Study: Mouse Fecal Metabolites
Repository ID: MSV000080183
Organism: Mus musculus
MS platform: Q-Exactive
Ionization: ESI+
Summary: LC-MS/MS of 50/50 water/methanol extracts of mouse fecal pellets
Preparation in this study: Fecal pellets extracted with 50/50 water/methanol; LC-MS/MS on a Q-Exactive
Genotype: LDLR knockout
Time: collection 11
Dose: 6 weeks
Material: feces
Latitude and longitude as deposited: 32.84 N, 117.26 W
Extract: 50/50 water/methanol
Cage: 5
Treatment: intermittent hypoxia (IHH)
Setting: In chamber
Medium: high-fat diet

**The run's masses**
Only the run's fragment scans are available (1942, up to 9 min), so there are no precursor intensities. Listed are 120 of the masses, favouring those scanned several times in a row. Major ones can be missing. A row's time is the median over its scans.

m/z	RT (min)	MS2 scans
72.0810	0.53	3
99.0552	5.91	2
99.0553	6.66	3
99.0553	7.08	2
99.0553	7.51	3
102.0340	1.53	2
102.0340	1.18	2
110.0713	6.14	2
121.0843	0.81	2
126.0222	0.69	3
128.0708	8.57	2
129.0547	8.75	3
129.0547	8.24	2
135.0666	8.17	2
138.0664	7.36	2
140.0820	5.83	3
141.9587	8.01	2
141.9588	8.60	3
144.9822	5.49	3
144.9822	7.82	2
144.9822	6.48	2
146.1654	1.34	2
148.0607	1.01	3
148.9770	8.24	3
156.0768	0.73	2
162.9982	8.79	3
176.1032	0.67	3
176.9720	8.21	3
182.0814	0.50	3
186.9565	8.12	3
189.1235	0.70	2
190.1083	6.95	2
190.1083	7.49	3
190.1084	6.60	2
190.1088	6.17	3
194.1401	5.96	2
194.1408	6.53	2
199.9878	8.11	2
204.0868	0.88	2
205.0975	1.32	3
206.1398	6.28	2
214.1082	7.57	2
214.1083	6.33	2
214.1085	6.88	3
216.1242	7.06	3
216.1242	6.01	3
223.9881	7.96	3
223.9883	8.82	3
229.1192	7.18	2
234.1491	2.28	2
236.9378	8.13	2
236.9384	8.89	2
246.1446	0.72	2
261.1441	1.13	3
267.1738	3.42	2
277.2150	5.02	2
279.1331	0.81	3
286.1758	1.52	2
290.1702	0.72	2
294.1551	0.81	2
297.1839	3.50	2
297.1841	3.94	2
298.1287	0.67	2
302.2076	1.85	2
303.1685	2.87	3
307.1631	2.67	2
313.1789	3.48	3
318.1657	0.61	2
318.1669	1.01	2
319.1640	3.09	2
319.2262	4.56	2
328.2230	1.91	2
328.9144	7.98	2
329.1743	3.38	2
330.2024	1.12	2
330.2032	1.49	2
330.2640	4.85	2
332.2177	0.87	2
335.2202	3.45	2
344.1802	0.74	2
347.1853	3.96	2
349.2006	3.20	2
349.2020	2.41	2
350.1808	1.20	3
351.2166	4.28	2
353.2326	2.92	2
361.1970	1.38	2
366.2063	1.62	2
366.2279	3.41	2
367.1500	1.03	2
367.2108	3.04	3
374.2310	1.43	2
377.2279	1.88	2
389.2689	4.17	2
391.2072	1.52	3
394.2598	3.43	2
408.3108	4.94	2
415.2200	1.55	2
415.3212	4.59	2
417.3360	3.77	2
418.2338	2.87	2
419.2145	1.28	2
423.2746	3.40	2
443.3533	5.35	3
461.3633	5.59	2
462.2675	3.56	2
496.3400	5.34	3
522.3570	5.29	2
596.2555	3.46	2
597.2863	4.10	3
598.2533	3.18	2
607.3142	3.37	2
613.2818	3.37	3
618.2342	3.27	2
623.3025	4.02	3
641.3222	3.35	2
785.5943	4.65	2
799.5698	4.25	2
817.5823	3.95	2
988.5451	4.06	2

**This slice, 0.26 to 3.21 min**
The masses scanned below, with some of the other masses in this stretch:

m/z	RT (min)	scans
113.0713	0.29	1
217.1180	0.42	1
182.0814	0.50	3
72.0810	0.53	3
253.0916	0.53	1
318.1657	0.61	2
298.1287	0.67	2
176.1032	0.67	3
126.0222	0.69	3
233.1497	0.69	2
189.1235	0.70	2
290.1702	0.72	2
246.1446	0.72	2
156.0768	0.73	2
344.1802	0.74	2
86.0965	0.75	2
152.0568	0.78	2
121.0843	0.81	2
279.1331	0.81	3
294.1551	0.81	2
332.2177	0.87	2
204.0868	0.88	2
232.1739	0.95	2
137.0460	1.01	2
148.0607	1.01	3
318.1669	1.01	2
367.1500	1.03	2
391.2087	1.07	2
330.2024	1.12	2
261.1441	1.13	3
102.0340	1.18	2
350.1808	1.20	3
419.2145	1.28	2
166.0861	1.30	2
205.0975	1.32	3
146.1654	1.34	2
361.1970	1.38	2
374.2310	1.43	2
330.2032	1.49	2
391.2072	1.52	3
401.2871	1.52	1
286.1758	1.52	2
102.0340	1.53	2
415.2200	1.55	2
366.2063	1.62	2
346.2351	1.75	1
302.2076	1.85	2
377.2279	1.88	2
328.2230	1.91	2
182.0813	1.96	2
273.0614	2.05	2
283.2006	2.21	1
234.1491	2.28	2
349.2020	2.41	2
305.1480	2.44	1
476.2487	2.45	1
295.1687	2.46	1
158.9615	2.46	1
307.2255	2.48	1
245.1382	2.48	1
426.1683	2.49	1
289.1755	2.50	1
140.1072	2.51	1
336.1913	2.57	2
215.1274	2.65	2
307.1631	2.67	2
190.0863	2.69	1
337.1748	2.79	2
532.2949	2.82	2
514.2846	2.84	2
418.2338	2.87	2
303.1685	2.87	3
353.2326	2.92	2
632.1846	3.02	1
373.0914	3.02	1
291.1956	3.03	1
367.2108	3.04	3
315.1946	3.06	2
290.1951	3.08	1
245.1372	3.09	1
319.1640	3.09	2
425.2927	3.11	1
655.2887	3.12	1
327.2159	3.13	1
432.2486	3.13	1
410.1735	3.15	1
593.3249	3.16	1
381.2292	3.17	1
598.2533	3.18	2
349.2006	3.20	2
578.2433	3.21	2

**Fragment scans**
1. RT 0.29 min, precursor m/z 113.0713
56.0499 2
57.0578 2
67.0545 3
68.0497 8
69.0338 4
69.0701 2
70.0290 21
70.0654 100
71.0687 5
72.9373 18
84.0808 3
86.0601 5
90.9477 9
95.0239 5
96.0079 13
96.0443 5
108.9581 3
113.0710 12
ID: The ion is C5H9N2O+. Possibly formed in the source.
Annotated peaks:
113.0710 = C5H9N2O+ precursor
96.0443 = C5H6NO+
86.0601 = C4H8NO+
70.0654 = C4H8N+
70.0290 = C3H4NO+
68.0497 = C4H6N+

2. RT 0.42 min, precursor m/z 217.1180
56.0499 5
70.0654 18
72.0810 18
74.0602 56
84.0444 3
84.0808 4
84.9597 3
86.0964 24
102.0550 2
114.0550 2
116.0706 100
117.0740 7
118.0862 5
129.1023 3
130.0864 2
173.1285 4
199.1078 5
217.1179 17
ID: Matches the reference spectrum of H-thr-pro-oh. Formula C9H16N2O4, ion [M+H]+, structure CC(O)C(N)C(=O)N1CCCC1C(=O)O. Compound class: Carboxylic acids and derivatives.
Annotated peaks:
217.1179 = C9H17N2O4+ precursor
199.1078 = C9H15N2O3+
130.0864 = C6H12NO2+
129.1023 = C6H13N2O+
116.0706 = C5H10NO2+ (piece *N1CCCC1C(=O)O)
114.0550 = C5H8NO2+ (piece *N1CCCC1C(=O)O)
102.0550 = C4H8NO2+ (piece *C(=O)C(N)C(C)O)
86.0964 = C5H12N+
84.0808 = C5H10N+
84.0444 = C4H6NO+
74.0602 = C3H8NO+
72.0810 = C4H10N+
70.0654 = C4H8N+ pyrrolinium (proline/pyrrolidine immonium)
56.0499 = C3H6N+

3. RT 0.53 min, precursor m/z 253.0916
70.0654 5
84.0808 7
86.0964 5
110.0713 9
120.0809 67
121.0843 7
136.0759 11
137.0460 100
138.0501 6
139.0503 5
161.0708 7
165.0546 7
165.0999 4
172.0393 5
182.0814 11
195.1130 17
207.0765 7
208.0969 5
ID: Likely formula C10H12N4O4 ([M+H]+, ion C10H13N4O4+). Class: Purine nucleosides.
Annotated peaks:
182.0814 = C9H12NO3+
161.0708 = C9H9N2O+
137.0460 = C5H5N4O+
136.0759 = C8H10NO+
120.0809 = C8H10N+
110.0713 = C5H8N3+
84.0808 = C5H10N+
70.0654 = C4H8N+

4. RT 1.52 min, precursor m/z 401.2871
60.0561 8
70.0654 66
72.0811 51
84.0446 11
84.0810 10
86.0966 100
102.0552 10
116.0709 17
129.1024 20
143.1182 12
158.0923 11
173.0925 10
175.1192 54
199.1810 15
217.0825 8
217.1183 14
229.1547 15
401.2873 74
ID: Likely formula C18H36N6O4 ([M+H]+, ion C18H37N6O4+). Class: Polypeptides.
Annotated peaks:
401.2873 = C18H37N6O4+ precursor
229.1547 = C11H21N2O3+
199.1810 = C11H23N2O+
175.1192 = C6H15N4O2+
173.0925 = C7H13N2O3+
158.0923 = C6H12N3O2+
143.1182 = C7H15N2O+
129.1024 = C6H13N2O+
116.0709 = C5H10NO2+
102.0552 = C4H8NO2+
86.0966 = C5H12N+
84.0810 = C5H10N+
84.0446 = C4H6NO+
72.0811 = C4H10N+
70.0654 = C4H8N+
Possible structures for C18H36N6O4 [M+H]+ (probability):
leucylleucylarginine, CC(C)CC(N)C(=O)NC(CC(C)C)C(=O)NC(CCCN=C(N)N)C(=O)O 0.13
leucylisoleucylarginine, CCC(C)C(NC(=O)C(N)CC(C)C)C(=O)NC(CCCN=C(N)N)C(=O)O 0.05
none of these 0.82

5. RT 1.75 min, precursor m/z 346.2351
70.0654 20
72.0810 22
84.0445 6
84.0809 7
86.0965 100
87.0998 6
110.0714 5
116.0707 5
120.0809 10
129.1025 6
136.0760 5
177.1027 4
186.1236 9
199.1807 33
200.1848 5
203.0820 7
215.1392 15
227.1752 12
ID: Likely formula C16H31N3O5 ([M+H]+, ion C16H32N3O5+). Class: Polypeptides.
Annotated peaks:
227.1752 = C12H23N2O2+
215.1392 = C10H19N2O3+
199.1807 = C11H23N2O+
186.1236 = C8H16N3O2+
177.1027 = C10H13N2O+
136.0760 = C8H10NO+
129.1025 = C6H13N2O+
120.0809 = C8H10N+
116.0707 = C5H10NO2+
110.0714 = C5H8N3+
86.0965 = C5H12N+
84.0809 = C5H10N+
84.0445 = C4H6NO+
72.0810 = C4H10N+
70.0654 = C4H8N+

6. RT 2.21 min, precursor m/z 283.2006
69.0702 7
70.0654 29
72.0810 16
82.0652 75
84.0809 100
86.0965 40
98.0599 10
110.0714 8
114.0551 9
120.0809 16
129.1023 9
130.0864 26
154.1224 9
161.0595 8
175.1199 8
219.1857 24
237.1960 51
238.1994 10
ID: The ion is C15H27N2O3+. Class: Carboxylic acids and derivatives.
Annotated peaks:
237.1960 = C14H25N2O+
219.1857 = C14H23N2+
154.1224 = C9H16NO+
130.0864 = C6H12NO2+
129.1023 = C6H13N2O+
120.0809 = C8H10N+
114.0551 = C5H8NO2+
98.0599 = C5H8NO+
86.0965 = C5H12N+
84.0809 = C5H10N+
82.0652 = C5H8N+
72.0810 = C4H10N+
70.0654 = C4H8N+
69.0702 = C5H9+

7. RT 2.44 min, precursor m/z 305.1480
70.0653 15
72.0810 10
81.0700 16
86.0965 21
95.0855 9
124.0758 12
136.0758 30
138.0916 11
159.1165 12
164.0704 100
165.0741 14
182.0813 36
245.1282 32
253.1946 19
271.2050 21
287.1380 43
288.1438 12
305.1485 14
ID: The ion is C16H21N2O4+.
Annotated peaks:
305.1485 = C16H21N2O4+ precursor
287.1380 = C16H19N2O3+
245.1282 = C14H17N2O2+
182.0813 = C9H12NO3+
164.0704 = C9H10NO2+
159.1165 = C12H15+
138.0916 = C8H12NO+
136.0758 = C8H10NO+
124.0758 = C7H10NO+
95.0855 = C7H11+
86.0965 = C5H12N+
81.0700 = C6H9+
72.0810 = C4H10N+
70.0653 = C4H8N+

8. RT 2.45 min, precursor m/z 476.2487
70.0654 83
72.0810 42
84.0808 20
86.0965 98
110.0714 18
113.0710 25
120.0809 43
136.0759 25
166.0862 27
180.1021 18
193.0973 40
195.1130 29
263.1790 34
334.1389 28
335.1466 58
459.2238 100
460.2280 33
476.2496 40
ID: Losses from the precursor: NH3 to 459.2238. Small ions: 120.0809 C8H10N+, 113.0710 C5H9N2O+, 86.0965 C5H12N+, 84.0808 C5H10N+, 72.0810 C4H10N+, 70.0654 C4H8N+.

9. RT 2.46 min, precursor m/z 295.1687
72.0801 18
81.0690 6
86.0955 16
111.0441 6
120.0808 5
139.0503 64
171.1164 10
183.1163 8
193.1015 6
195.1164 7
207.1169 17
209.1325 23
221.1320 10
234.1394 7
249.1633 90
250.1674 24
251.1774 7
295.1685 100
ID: Formula candidates: C12H27N2O4S+ 0.11. Losses from the precursor: CH2O2 to 249.1633. Small ions: 171.1164 C13H15+, 120.0808 C8H10N+, 86.0955 C5H12N+, 72.0801 C4H10N+.

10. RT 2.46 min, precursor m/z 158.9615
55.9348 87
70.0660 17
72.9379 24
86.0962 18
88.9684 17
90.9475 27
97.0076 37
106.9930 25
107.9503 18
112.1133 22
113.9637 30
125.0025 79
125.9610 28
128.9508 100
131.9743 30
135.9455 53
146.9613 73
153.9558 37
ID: Likely salt cluster ion.

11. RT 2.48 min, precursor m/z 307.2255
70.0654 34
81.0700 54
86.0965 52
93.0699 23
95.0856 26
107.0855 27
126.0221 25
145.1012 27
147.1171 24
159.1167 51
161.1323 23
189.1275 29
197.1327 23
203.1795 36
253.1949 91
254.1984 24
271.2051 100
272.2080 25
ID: Losses from the precursor: 2 H2O to 271.2051, 3 H2O to 253.1949. Small ions: 161.1323 C12H17+, 159.1167 C12H15+, 147.1171 C11H15+, 145.1012 C11H13+, 107.0855 C8H11+, 95.0856 C7H11+, 93.0699 C7H9+, 86.0965 C5H12N+, 81.0700 C6H9+, 70.0654 C4H8N+.

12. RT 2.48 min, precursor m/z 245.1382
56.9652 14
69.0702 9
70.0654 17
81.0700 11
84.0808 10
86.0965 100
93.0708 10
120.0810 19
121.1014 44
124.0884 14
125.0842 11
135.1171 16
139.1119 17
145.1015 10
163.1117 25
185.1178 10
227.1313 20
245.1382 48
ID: Losses from the precursor: C2H4O2 to 185.1178. Small ions: 145.1015 C11H13+, 135.1171 C10H15+, 121.1014 C9H13+, 120.0810 C8H10N+, 93.0708 C7H9+, 86.0965 C5H12N+, 84.0808 C5H10N+, 81.0700 C6H9+, 70.0654 C4H8N+, 69.0702 C5H9+.

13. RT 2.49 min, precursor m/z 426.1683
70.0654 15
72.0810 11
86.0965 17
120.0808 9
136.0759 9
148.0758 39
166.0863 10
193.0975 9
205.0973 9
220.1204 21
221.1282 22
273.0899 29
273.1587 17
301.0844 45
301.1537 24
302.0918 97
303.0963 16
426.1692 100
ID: Formula candidates: C19H28N3O6S+ 0.26. Small ions: 120.0808 C8H10N+, 86.0965 C5H12N+, 72.0810 C4H10N+, 70.0654 C4H8N+.

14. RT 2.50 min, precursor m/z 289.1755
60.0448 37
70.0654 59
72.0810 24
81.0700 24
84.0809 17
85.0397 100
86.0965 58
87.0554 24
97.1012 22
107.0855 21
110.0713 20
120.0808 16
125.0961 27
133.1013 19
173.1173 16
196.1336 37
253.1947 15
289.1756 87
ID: Ion formula probably C13H25N2O5+. This spectrum alone may not be enough to confirm it.
Annotated peaks:
289.1756 = C13H25N2O5+ precursor
196.1336 = C11H18NO2+
173.1173 = C9H17O3+
133.1013 = C10H13+
125.0961 = C8H13O+
120.0808 = C8H10N+
107.0855 = C8H11+
97.1012 = C7H13+
87.0554 = C3H7N2O+
86.0965 = C5H12N+
85.0397 = C3H5N2O+
84.0809 = C5H10N+
81.0700 = C6H9+
72.0810 = C4H10N+
70.0654 = C4H8N+
60.0448 = C2H6NO+

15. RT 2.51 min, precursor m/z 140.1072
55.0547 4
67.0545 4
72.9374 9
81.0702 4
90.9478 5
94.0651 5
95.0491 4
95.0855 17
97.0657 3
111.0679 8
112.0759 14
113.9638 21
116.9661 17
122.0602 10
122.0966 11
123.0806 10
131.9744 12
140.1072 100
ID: The ion is C8H14NO+.
Annotated peaks:
140.1072 = C8H14NO+ precursor
123.0806 = C8H11O+
122.0966 = C8H12N+
112.0759 = C6H10NO+
97.0657 = C6H9O+
95.0855 = C7H11+
95.0491 = C6H7O+
94.0651 = C6H8N+
81.0702 = C6H9+
67.0545 = C5H7+
55.0547 = C4H7+

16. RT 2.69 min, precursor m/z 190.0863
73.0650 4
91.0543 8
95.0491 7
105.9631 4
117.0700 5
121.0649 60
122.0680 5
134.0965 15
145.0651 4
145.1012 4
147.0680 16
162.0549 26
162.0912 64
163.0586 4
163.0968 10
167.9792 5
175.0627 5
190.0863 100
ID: Ion formula probably C11H12NO2+.
Annotated peaks:
190.0863 = C11H12NO2+ precursor
162.0912 = C10H12NO+
162.0549 = C9H8NO2+
147.0680 = C9H9NO+•
145.0651 = C10H9O+
134.0965 = C9H12N+
121.0649 = C8H9O+
117.0700 = C9H9+
95.0491 = C6H7O+
91.0543 = C7H7+

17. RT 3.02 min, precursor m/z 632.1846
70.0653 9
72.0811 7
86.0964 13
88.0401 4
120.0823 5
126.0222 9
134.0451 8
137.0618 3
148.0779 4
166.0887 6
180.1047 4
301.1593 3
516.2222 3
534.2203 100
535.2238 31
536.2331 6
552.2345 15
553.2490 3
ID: Small ions: 86.0964 C5H12N+, 72.0811 C4H10N+, 70.0653 C4H8N+.

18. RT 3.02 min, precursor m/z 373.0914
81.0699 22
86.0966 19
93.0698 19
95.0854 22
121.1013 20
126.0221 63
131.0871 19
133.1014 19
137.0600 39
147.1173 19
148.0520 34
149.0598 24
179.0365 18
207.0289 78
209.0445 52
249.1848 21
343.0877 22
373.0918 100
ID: Formula candidates: C17H17ClF3N2O2+ 0.15. Small ions: 147.1173 C11H15+, 133.1014 C10H13+, 121.1013 C9H13+, 95.0854 C7H11+, 93.0698 C7H9+, 86.0966 C5H12N+, 81.0699 C6H9+.

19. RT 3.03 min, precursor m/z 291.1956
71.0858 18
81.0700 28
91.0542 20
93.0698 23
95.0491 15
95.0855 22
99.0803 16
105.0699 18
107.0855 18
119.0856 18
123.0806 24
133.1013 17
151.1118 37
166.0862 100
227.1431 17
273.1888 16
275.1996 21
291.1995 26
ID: The ion is C18H27O3+.
Annotated peaks:
227.1431 = C16H19O+
151.1118 = C10H15O+
133.1013 = C10H13+
123.0806 = C8H11O+
119.0856 = C9H11+
107.0855 = C8H11+
105.0699 = C8H9+
99.0803 = C6H11O+
95.0855 = C7H11+
95.0491 = C6H7O+
93.0698 = C7H9+
91.0542 = C7H7+
81.0700 = C6H9+
71.0858 = C5H11+

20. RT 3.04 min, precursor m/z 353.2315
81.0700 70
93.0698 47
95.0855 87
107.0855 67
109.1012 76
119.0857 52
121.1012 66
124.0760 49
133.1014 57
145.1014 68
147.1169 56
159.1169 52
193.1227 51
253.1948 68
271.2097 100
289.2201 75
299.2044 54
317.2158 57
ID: Small ions: 159.1169 C12H15+, 147.1169 C11H15+, 145.1014 C11H13+, 133.1014 C10H13+, 121.1012 C9H13+, 119.0857 C9H11+, 109.1012 C8H13+, 107.0855 C8H11+, 95.0855 C7H11+, 93.0698 C7H9+, 81.0700 C6H9+.

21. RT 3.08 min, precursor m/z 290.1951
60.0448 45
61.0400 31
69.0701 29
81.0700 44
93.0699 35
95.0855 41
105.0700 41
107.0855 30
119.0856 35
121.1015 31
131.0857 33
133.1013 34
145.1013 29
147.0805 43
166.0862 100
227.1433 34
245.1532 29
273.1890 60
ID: Ion formula probably C14H28NO5+. A better scan would help confirm this.
Annotated peaks:
147.0805 = C10H11O+
145.1013 = C11H13+
133.1013 = C10H13+
131.0857 = C10H11+
121.1015 = C9H13+
119.0856 = C9H11+
107.0855 = C8H11+
105.0700 = C8H9+
95.0855 = C7H11+
93.0699 = C7H9+
81.0700 = C6H9+
69.0701 = C5H9+

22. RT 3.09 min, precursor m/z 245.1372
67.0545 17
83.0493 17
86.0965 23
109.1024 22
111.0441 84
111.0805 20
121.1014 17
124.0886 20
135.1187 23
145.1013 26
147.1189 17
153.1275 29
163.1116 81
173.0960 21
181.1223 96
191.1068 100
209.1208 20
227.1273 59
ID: Ion C12H21O5+; neutral C12H20O5, RDBE 3; structure open.
Annotated peaks:
227.1273 = C12H19O4+
191.1068 = C12H15O2+
181.1223 = C11H17O2+
173.0960 = C12H13O+
163.1116 = C11H15O+
153.1275 = C10H17O+
145.1013 = C11H13+
121.1014 = C9H13+
111.0805 = C7H11O+
111.0441 = C6H7O2+
83.0493 = C5H7O+
67.0545 = C5H7+

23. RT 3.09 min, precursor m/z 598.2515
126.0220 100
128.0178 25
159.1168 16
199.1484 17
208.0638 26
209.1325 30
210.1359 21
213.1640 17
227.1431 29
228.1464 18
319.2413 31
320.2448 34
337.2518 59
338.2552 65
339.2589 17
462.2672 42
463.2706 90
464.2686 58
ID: Small ions: 159.1168 C12H15+.

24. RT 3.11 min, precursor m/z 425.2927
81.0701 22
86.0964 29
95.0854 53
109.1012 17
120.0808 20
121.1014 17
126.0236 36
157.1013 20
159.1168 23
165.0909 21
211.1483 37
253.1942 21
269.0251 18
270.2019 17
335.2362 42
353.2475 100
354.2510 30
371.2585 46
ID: Small ions: 159.1168 C12H15+, 157.1013 C12H13+, 121.1014 C9H13+, 120.0808 C8H10N+, 109.1012 C8H13+, 95.0854 C7H11+, 86.0964 C5H12N+, 81.0701 C6H9+.

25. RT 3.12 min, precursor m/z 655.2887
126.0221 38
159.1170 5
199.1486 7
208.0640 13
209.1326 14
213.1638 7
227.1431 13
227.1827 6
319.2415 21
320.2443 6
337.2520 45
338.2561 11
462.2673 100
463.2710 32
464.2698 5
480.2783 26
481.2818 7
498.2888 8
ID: Likely formula C28H47NO11S2 ([M+NH4]+, ion C28H51N2O11S2+). Class: Steroids and steroid derivatives.
Annotated peaks:
227.1827 = C14H27S+
227.1431 = C16H19O+
213.1638 = C16H21+
208.0640 = C7H14NO4S+
199.1486 = C15H19+
159.1170 = C12H15+
126.0221 = C2H8NO3S+

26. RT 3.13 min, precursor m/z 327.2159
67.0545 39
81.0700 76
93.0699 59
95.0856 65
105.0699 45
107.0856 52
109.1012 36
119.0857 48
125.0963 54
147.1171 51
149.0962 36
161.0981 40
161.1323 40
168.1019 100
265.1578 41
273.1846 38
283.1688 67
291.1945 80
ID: Likely formula C18H30O5 ([M+H]+, ion C18H31O5+).
Annotated peaks:
291.1945 = C18H27O3+
273.1846 = C18H25O2+
161.1323 = C12H17+
149.0962 = C10H13O+
147.1171 = C11H15+
125.0963 = C8H13O+
119.0857 = C9H11+
109.1012 = C8H13+
107.0856 = C8H11+
105.0699 = C8H9+
95.0856 = C7H11+
93.0699 = C7H9+
81.0700 = C6H9+
67.0545 = C5H7+

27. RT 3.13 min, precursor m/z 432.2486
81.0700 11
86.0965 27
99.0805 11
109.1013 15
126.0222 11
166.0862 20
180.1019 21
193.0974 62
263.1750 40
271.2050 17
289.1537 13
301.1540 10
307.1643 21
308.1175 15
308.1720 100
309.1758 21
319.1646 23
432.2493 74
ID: Ion formula probably C23H34N3O5+. Another ion of the same compound would help confirm this.
Annotated peaks:
432.2493 = C23H34N3O5+ precursor
319.1646 = C17H23N2O4+
308.1720 = C16H24N2O4+•
307.1643 = C16H23N2O4+
301.1540 = C17H21N2O3+
289.1537 = C16H21N2O3+
271.2050 = C19H27O+
263.1750 = C15H23N2O2+
193.0974 = C10H13N2O2+
180.1019 = C10H14NO2+
166.0862 = C9H12NO2+
109.1013 = C8H13+
99.0805 = C6H11O+
86.0965 = C5H12N+
81.0700 = C6H9+

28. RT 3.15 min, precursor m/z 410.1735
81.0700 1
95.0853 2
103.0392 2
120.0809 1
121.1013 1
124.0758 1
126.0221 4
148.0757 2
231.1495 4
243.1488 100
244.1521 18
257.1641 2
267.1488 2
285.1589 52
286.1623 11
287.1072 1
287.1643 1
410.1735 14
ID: Ion formula probably C19H28N3O5S+.
Annotated peaks:
410.1735 = C19H28N3O5S+ precursor
285.1589 = C17H21N2O2+
243.1488 = C15H19N2O+
231.1495 = C14H19N2O+
126.0221 = C2H8NO3S+

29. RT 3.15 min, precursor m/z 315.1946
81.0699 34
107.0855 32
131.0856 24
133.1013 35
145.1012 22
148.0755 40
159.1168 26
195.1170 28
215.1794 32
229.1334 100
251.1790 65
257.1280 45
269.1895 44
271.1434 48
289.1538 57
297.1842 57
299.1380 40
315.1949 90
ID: The ion is C20H27O3+.
Annotated peaks:
315.1949 = C20H27O3+ precursor
297.1842 = C20H25O2+
269.1895 = C19H25O+
251.1790 = C19H23+
215.1794 = C16H23+
195.1170 = C15H15+
159.1168 = C12H15+
145.1012 = C11H13+
133.1013 = C10H13+
131.0856 = C10H11+
107.0855 = C8H11+
81.0699 = C6H9+

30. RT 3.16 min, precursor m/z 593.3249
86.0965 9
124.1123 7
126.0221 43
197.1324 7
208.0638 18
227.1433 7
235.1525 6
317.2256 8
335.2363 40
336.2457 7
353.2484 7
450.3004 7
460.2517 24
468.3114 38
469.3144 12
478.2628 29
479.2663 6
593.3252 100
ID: Formula candidates: C31H49N2O7S+ 0.23. Small ions: 124.1123 C8H14N+, 86.0965 C5H12N+.

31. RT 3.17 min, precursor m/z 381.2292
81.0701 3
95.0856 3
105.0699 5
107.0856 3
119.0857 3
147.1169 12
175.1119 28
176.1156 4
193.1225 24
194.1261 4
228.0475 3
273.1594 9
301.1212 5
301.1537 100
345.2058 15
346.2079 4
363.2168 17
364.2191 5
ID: The ion is C21H33O6+. Some main peaks are unassigned, so the spectrum may be mixed.

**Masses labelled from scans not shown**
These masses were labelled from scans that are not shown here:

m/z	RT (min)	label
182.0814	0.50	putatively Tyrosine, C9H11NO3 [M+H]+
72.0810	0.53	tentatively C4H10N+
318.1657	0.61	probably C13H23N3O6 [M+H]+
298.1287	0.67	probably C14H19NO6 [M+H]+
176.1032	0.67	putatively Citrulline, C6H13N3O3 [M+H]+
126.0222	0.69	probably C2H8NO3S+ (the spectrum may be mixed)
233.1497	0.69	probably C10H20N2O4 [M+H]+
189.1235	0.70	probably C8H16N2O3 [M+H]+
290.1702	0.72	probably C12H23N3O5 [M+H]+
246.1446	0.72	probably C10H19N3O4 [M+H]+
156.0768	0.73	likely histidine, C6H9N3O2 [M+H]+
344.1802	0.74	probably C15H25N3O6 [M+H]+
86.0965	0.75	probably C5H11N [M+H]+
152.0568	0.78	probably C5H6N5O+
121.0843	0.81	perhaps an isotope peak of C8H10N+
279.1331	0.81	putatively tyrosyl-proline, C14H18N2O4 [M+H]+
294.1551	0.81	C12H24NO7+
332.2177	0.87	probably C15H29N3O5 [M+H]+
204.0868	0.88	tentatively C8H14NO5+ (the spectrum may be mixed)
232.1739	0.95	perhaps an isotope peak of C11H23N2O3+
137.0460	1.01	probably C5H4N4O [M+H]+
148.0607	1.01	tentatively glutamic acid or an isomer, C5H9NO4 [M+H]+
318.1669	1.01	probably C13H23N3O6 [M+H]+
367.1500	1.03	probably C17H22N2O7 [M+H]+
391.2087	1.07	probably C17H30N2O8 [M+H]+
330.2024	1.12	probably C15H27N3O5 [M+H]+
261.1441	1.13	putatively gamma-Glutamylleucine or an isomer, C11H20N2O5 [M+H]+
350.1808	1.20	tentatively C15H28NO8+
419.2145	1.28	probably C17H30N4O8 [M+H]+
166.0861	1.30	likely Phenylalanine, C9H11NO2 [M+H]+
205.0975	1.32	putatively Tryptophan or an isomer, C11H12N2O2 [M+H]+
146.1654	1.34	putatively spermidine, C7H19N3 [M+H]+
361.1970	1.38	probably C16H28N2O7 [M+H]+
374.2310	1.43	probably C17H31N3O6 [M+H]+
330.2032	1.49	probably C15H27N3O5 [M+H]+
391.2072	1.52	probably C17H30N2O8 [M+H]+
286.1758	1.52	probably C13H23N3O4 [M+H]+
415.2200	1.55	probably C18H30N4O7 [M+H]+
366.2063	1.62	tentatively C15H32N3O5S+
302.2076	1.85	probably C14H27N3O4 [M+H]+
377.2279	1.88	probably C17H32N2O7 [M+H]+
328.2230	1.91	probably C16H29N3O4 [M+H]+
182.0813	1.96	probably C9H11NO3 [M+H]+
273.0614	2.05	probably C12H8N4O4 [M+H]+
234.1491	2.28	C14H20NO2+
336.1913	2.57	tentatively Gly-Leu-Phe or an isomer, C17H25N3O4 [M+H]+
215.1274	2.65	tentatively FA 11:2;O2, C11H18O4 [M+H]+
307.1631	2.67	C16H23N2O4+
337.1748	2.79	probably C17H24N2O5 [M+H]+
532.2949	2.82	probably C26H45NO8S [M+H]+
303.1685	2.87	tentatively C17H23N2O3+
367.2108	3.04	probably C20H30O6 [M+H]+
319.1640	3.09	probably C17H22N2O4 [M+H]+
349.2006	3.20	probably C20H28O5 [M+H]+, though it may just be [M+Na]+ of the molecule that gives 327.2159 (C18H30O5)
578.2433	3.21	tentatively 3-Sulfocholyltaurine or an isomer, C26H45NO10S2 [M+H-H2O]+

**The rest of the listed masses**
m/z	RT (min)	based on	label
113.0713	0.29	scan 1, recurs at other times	C5H9N2O+ (perhaps background, or a peak's tail)
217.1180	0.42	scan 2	putatively H-thr-pro-oh, C9H16N2O4 [M+H]+
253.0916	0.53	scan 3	probably C10H12N4O4 [M+H]+
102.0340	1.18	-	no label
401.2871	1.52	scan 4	probably C18H36N6O4 [M+H]+
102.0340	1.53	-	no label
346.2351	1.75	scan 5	probably C16H31N3O5 [M+H]+
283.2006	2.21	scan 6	C15H27N2O3+
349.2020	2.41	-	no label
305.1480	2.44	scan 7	C16H21N2O4+
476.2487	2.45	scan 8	no label
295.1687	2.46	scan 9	no label
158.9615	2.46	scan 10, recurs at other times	probably a salt cluster ion (perhaps background, or a peak's tail)
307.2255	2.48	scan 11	no label
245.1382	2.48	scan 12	no label
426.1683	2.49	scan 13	no label
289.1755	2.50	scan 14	tentatively C13H25N2O5+
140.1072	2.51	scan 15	C8H14NO+
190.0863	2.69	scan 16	tentatively C11H12NO2+
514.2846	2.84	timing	probably [M+H-H2O]+ of the molecule that gives 532.2949 (C26H45NO8S)
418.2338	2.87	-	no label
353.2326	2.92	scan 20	no label
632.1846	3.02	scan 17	no label
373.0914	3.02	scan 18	no label
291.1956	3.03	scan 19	C18H27O3+
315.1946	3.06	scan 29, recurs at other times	C20H27O3+ (perhaps background, or a peak's tail)
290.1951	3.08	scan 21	tentatively C14H28NO5+
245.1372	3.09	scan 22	C12H21O5+
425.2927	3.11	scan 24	no label
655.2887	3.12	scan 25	probably C28H47NO11S2 [M+NH4]+
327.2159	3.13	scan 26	probably C18H30O5 [M+H]+
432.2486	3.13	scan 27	tentatively C23H34N3O5+
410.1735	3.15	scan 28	tentatively C19H28N3O5S+
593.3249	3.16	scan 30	no label
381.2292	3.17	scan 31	probably C21H33O6+ (the spectrum may be mixed)
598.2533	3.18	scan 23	no label

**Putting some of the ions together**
- At 2.82 min, 2 masses probably come from one molecule, C26H45NO8S: 532.2949 [M+H]+ and 514.2846 [M+H-H2O]+.